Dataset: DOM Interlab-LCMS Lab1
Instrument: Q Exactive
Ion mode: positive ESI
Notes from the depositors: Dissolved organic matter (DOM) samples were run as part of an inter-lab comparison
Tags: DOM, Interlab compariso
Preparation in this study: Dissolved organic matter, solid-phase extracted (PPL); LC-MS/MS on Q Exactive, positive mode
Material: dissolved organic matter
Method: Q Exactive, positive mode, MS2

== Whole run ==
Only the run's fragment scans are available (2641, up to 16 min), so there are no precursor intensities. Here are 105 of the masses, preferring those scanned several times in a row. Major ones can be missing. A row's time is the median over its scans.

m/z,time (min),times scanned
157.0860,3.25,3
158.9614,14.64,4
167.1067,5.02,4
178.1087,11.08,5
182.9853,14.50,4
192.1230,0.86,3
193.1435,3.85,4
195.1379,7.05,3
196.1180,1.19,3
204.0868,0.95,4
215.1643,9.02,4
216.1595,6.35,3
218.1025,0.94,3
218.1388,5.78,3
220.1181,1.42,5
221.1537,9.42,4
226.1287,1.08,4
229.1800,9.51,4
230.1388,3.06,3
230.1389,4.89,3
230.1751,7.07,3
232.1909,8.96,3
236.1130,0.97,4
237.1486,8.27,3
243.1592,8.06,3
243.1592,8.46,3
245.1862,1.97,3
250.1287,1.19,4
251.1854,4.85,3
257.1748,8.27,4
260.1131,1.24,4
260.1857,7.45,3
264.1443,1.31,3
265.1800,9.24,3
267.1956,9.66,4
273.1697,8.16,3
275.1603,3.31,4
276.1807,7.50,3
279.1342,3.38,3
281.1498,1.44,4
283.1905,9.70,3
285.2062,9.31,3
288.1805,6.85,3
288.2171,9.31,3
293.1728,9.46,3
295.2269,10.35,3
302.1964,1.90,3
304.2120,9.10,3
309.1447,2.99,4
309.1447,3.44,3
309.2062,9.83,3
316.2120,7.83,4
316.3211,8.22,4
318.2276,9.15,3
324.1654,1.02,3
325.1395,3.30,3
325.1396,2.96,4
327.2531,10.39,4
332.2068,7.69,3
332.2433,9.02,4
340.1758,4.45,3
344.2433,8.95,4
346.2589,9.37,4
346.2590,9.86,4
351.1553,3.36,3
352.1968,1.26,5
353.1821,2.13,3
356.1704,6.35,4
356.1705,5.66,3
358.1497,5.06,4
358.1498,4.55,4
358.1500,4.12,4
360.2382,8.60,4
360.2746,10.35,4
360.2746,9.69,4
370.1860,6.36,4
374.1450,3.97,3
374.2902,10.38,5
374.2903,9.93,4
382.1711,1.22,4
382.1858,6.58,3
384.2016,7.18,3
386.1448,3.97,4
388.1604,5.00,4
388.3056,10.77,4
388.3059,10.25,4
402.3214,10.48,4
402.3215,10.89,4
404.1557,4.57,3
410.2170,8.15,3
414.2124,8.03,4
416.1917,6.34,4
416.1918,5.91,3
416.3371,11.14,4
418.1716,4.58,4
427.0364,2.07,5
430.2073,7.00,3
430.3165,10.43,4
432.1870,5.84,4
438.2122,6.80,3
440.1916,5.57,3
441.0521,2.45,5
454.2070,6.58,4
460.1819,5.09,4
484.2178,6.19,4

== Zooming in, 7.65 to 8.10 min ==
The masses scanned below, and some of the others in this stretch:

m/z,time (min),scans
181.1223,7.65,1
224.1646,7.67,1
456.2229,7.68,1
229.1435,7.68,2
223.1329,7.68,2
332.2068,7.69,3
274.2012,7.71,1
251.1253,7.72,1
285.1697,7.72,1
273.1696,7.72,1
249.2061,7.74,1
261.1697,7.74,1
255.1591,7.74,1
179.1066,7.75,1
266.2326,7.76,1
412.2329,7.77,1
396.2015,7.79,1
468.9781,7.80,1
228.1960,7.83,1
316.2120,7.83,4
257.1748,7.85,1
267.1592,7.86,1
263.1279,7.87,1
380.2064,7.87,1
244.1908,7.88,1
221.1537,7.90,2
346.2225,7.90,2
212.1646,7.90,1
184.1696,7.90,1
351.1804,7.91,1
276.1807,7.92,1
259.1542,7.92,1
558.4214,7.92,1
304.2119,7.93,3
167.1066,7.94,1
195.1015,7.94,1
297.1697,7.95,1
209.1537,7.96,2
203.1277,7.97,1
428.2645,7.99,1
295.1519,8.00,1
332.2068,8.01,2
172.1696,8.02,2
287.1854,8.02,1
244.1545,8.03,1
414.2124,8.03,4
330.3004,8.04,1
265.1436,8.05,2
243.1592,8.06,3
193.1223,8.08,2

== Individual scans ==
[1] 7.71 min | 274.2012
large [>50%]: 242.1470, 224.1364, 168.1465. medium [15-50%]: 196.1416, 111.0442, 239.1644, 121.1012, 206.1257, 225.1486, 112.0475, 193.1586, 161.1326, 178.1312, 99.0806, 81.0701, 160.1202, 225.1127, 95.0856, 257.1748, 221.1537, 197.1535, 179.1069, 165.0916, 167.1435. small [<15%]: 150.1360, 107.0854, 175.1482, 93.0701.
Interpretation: Losses from the precursor: NH3 to 257.1748, H2O + NH3 to 239.1644. Ion C14H28NO4+, likely [M+NH4]+ of C14H24O4; structure open.

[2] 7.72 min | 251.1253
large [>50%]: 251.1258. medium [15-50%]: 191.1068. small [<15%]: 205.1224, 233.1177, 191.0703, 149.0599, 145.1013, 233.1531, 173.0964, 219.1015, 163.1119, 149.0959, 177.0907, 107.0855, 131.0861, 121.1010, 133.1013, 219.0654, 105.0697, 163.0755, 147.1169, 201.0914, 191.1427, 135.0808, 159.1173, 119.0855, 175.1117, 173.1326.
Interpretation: Ion C12H20NaO4+, likely [M+Na]+ of C12H20O4; structure open.

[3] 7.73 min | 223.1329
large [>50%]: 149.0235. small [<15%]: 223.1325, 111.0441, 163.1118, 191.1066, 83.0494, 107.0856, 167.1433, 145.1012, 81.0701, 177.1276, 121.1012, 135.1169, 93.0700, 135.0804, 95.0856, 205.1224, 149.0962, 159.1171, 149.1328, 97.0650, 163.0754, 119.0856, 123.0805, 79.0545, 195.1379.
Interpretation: Composition C13H19O3+; not identified further. Some main peaks are unassigned, so the spectrum may be mixed.

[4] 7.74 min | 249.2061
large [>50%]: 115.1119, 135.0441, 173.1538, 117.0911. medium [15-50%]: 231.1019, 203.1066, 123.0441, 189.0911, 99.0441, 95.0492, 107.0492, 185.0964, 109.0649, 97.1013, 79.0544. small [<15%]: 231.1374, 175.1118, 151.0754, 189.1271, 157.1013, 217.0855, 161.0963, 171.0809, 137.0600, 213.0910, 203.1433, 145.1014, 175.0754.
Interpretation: Ion C13H29O4+, likely [M+H]+ of C13H28O4; structure open.

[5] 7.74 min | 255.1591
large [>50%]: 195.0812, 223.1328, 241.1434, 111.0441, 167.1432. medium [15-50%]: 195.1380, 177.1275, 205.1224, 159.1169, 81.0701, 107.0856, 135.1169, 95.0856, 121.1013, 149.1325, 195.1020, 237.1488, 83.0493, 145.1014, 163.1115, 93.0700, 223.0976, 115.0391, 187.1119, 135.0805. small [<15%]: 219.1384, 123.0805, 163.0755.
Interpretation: Losses from the precursor: H2O to 237.1488, CH4O to 223.1328, 2 H2O to 219.1384, C2H4O2 to 195.1380. Ion C14H23O4+, likely [M+H]+ of C14H22O4; structure open.

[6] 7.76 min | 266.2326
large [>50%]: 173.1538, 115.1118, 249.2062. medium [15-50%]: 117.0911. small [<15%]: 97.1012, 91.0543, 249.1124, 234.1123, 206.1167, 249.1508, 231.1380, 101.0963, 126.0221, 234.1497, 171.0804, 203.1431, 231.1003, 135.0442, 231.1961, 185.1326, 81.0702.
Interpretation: Elutes with scan 4, and the two masses fit one molecule, C13H28O4, as [M+H]+ there and [M+NH4]+ here. Losses from the precursor: NH3 to 249.2062. Tentatively Tri(propylene glycol) butyl ether, CCCCOCC(C)OCC(C)OCC(C)O (C13H28O4, [M+NH4]+).
Ranked candidates for C13H28O4 [M+NH4]+: Tri(propylene glycol) butyl ether, CCCCOCC(C)OCC(C)OCC(C)O: 0.69; 3-[3-(3-butoxypropoxy)propoxy]propan-1-ol, CCCCOCCCOCCCOCCCO: 0.08; none of these: 0.23

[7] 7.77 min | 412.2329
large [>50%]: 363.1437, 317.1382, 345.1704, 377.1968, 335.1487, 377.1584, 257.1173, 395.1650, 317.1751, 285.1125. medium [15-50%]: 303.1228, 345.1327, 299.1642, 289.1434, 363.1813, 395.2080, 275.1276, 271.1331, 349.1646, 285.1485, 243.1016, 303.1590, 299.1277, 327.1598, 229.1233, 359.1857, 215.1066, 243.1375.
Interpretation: Losses from the precursor: H2O + NH3 to 377.1968. Ion C21H34NO7+, likely [M+NH4]+ of C21H30O7; structure open.

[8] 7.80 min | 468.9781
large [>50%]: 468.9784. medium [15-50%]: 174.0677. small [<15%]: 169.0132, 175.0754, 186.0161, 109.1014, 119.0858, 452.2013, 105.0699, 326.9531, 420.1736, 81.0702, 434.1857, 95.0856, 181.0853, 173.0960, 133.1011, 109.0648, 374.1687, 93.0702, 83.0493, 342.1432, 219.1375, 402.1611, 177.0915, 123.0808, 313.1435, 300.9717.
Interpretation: Small ions: 119.0858 C9H11+, 109.1014 C8H13+, 105.0699 C8H9+, 95.0856 C7H11+, 81.0702 C6H9+. No formula scored well. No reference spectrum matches.

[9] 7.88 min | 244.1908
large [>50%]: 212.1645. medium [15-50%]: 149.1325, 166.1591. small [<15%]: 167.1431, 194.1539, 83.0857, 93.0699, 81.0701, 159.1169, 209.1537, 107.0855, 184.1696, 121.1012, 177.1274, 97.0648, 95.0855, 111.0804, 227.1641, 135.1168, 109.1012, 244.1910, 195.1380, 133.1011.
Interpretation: Ion C13H26NO3+, likely [M+H]+ of C13H25NO3; structure open. Likely class: Fatty Acyls.

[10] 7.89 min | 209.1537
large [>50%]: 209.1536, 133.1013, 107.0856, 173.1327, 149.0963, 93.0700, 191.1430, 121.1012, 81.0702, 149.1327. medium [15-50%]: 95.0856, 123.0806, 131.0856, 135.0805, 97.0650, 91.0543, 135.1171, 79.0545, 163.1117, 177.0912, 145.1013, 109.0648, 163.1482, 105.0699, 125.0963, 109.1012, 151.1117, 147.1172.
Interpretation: Composition C13H21O2+; not identified further.

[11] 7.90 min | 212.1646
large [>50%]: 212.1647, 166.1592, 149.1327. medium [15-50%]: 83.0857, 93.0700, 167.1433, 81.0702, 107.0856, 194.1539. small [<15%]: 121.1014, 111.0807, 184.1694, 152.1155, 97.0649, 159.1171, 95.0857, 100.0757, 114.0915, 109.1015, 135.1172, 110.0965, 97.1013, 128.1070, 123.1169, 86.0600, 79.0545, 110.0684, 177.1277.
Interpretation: Composition C12H22NO2+; not identified further.

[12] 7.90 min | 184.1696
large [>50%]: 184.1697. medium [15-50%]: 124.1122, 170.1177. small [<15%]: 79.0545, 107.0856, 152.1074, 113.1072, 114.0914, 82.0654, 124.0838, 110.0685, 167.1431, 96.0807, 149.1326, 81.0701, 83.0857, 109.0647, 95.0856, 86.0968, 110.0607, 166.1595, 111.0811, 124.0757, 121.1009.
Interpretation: Composition C11H22NO+; not identified further.

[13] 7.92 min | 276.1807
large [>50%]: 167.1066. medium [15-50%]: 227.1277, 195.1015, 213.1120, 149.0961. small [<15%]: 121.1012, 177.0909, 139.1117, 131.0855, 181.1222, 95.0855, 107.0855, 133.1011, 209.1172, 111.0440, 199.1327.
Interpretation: Composition C13H26NO5+; not identified further.

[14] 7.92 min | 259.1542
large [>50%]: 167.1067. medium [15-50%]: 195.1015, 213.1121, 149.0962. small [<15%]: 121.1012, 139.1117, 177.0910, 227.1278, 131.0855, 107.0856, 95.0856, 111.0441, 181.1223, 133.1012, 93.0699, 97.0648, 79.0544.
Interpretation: Losses from the precursor: C2H6O to 213.1121. Tentatively dimethyl 4-oxoundecanedioate, COC(=O)CCCCCCC(=O)CCC(=O)OC or a related isomer (C13H22O5, [M+H]+).
Ranked candidates for C13H22O5 [M+H]+: dimethyl 4-oxoundecanedioate, COC(=O)CCCCCCC(=O)CCC(=O)OC: 0.14; none of these: 0.86

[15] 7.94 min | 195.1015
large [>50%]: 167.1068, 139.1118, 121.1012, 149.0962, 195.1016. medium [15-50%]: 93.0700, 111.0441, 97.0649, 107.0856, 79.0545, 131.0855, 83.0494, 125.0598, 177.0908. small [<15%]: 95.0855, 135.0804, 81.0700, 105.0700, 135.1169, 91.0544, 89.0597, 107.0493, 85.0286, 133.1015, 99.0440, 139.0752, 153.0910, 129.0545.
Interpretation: Composition C11H15O3+; not identified further.

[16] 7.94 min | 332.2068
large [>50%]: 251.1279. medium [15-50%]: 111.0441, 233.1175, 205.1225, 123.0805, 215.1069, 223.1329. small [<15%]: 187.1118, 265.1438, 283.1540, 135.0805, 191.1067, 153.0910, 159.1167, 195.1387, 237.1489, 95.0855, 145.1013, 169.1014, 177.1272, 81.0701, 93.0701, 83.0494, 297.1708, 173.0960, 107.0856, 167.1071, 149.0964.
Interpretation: Ion C16H30NO6+, likely [M+NH4]+ of C16H26O6; structure open.

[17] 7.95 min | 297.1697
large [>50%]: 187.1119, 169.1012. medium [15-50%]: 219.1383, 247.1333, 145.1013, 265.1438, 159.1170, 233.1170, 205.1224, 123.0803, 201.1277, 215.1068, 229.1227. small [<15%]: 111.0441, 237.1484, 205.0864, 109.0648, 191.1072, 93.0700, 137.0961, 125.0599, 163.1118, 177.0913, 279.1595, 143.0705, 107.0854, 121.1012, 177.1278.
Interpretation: Appears at about the same time as scan 16, and together they fit one molecule, C16H26O6, as [M+NH4]+ there and [M+H-H2O]+ here. That would make the ion C16H25O5+.

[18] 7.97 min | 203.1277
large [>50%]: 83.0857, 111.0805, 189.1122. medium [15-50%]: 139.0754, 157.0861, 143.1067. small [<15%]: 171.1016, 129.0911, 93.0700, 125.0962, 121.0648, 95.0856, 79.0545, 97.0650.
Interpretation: Ion C10H19O4+, likely [M+H]+ of C10H18O4; structure open. Likely class: Fatty Acyls.
Ranked candidates for C10H18O4 [M+H]+: 8-ethoxy-8-oxooctanoic acid, CCOC(=O)CCCCCCC(=O)O: 0.18; Dimethyl suberate, COC(=O)CCCCCCC(=O)OC: 0.13; Sebacic acid, O=C(O)CCCCCCCCC(=O)O: 0.09; COC(=O)CCCCCCCC(=O)O: 0.08; none of these: 0.52

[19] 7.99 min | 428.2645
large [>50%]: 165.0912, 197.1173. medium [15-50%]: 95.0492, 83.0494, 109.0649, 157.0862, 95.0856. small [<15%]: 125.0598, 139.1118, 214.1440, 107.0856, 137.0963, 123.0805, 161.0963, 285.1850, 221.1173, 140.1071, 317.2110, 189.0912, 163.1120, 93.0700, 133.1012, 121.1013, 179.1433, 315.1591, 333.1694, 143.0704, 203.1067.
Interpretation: Composition C22H38NO7+; not identified further.

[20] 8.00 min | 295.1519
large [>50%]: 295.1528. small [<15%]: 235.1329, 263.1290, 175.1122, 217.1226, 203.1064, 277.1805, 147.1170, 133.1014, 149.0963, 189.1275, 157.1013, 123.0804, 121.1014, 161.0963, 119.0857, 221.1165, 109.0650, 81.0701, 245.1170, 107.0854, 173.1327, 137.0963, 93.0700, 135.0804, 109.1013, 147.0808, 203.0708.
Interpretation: Composition C14H24NaO5+; not identified further. Another ion of the same compound would help confirm this.

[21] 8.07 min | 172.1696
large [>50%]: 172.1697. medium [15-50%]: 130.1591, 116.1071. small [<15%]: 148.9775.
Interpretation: Ion C10H22NO+, likely [M+H]+ of C10H21NO; structure open. Likely class: Carboxylic acids and derivatives.
Ranked candidates for C10H21NO [M+H]+: N,N-Dibutylacetamide, CCCCN(CCCC)C(C)=O: 0.17; none of these: 0.83

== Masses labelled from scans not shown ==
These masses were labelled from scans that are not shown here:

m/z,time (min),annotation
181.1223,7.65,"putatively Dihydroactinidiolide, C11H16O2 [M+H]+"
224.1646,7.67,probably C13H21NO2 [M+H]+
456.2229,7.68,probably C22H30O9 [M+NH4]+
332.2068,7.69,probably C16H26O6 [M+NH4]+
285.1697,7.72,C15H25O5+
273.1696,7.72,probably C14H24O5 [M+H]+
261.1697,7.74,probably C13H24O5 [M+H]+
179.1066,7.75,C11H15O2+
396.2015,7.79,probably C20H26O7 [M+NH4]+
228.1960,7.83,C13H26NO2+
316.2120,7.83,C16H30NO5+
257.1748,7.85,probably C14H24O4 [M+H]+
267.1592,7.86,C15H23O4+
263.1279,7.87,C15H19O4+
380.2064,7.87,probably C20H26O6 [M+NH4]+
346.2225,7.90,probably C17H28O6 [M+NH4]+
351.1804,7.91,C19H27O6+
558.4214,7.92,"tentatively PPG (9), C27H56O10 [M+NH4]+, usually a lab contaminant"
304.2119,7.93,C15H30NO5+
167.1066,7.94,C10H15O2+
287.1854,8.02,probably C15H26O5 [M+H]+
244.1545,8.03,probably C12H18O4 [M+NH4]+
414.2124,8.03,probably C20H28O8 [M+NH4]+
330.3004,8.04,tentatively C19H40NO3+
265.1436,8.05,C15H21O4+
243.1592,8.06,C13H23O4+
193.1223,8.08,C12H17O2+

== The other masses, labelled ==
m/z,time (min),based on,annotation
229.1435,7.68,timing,probably [M+H]+ of the molecule that gives 251.1253 (C12H20O4)
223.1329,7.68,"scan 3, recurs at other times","probably C13H19O3+ (the spectrum may be mixed) (perhaps background, or a peak's tail)"
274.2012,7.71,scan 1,probably C14H24O4 [M+NH4]+
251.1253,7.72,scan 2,probably C12H20O4 [M+Na]+
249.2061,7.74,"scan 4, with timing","probably [M+H]+ of the molecule that gives 266.2326 (tentatively Tri(propylene glycol) butyl ether), usually a lab contaminant"
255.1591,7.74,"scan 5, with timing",probably [M+H-H2O]+ of the molecule that gives 273.1696 (C14H24O5)
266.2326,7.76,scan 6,"tentatively Tri(propylene glycol) butyl ether, C13H28O4 [M+NH4]+, usually a lab contaminant"
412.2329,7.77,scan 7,probably C21H30O7 [M+NH4]+
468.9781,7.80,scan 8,unknown
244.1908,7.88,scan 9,probably C13H25NO3 [M+H]+
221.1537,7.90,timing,probably [M+H-2H2O]+ of the molecule that gives 257.1748 (C14H24O4)
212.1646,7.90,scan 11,C12H22NO2+
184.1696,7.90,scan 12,C11H22NO+
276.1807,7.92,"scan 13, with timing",probably [M+NH4]+ of the molecule that gives 259.1542 (tentatively dimethyl 4-oxoundecanedioate or an isomer)
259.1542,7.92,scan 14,"tentatively dimethyl 4-oxoundecanedioate or an isomer, C13H22O5 [M+H]+"
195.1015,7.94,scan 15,C11H15O3+
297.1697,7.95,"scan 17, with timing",probably [M+H-H2O]+ of the molecule that gives 332.2068 (C16H26O6)
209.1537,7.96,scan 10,C13H21O2+
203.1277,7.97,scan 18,probably C10H18O4 [M+H]+
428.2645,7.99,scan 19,C22H38NO7+
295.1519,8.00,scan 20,probably C14H24NaO5+
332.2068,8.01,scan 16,probably C16H26O6 [M+NH4]+
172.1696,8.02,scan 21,probably C10H21NO [M+H]+

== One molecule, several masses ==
- At 7.72 min, 2 masses probably come from one molecule, C12H20O4: 251.1253 [M+Na]+ and 229.1435 [M+H]+.
- At 7.72 min, 2 masses probably come from one molecule, C14H24O5: 273.1696 [M+H]+ and 255.1591 [M+H-H2O]+.
- At 7.76 min, 2 masses probably come from one molecule, tentatively Tri(propylene glycol) butyl ether (C13H28O4), usually a lab contaminant: 266.2326 [M+NH4]+ and 249.2061 [M+H]+.
- At 7.85 min, 2 masses probably come from one molecule, C14H24O4: 257.1748 [M+H]+ and 221.1537 [M+H-2H2O]+.
- At 7.92 min, 2 masses probably come from one molecule, tentatively dimethyl 4-oxoundecanedioate or an isomer (C13H22O5): 259.1542 [M+H]+ and 276.1807 [M+NH4]+.
- At 8.01 min, 2 masses probably come from one molecule, C16H26O6: 332.2068 [M+NH4]+ and 297.1697 [M+H-H2O]+.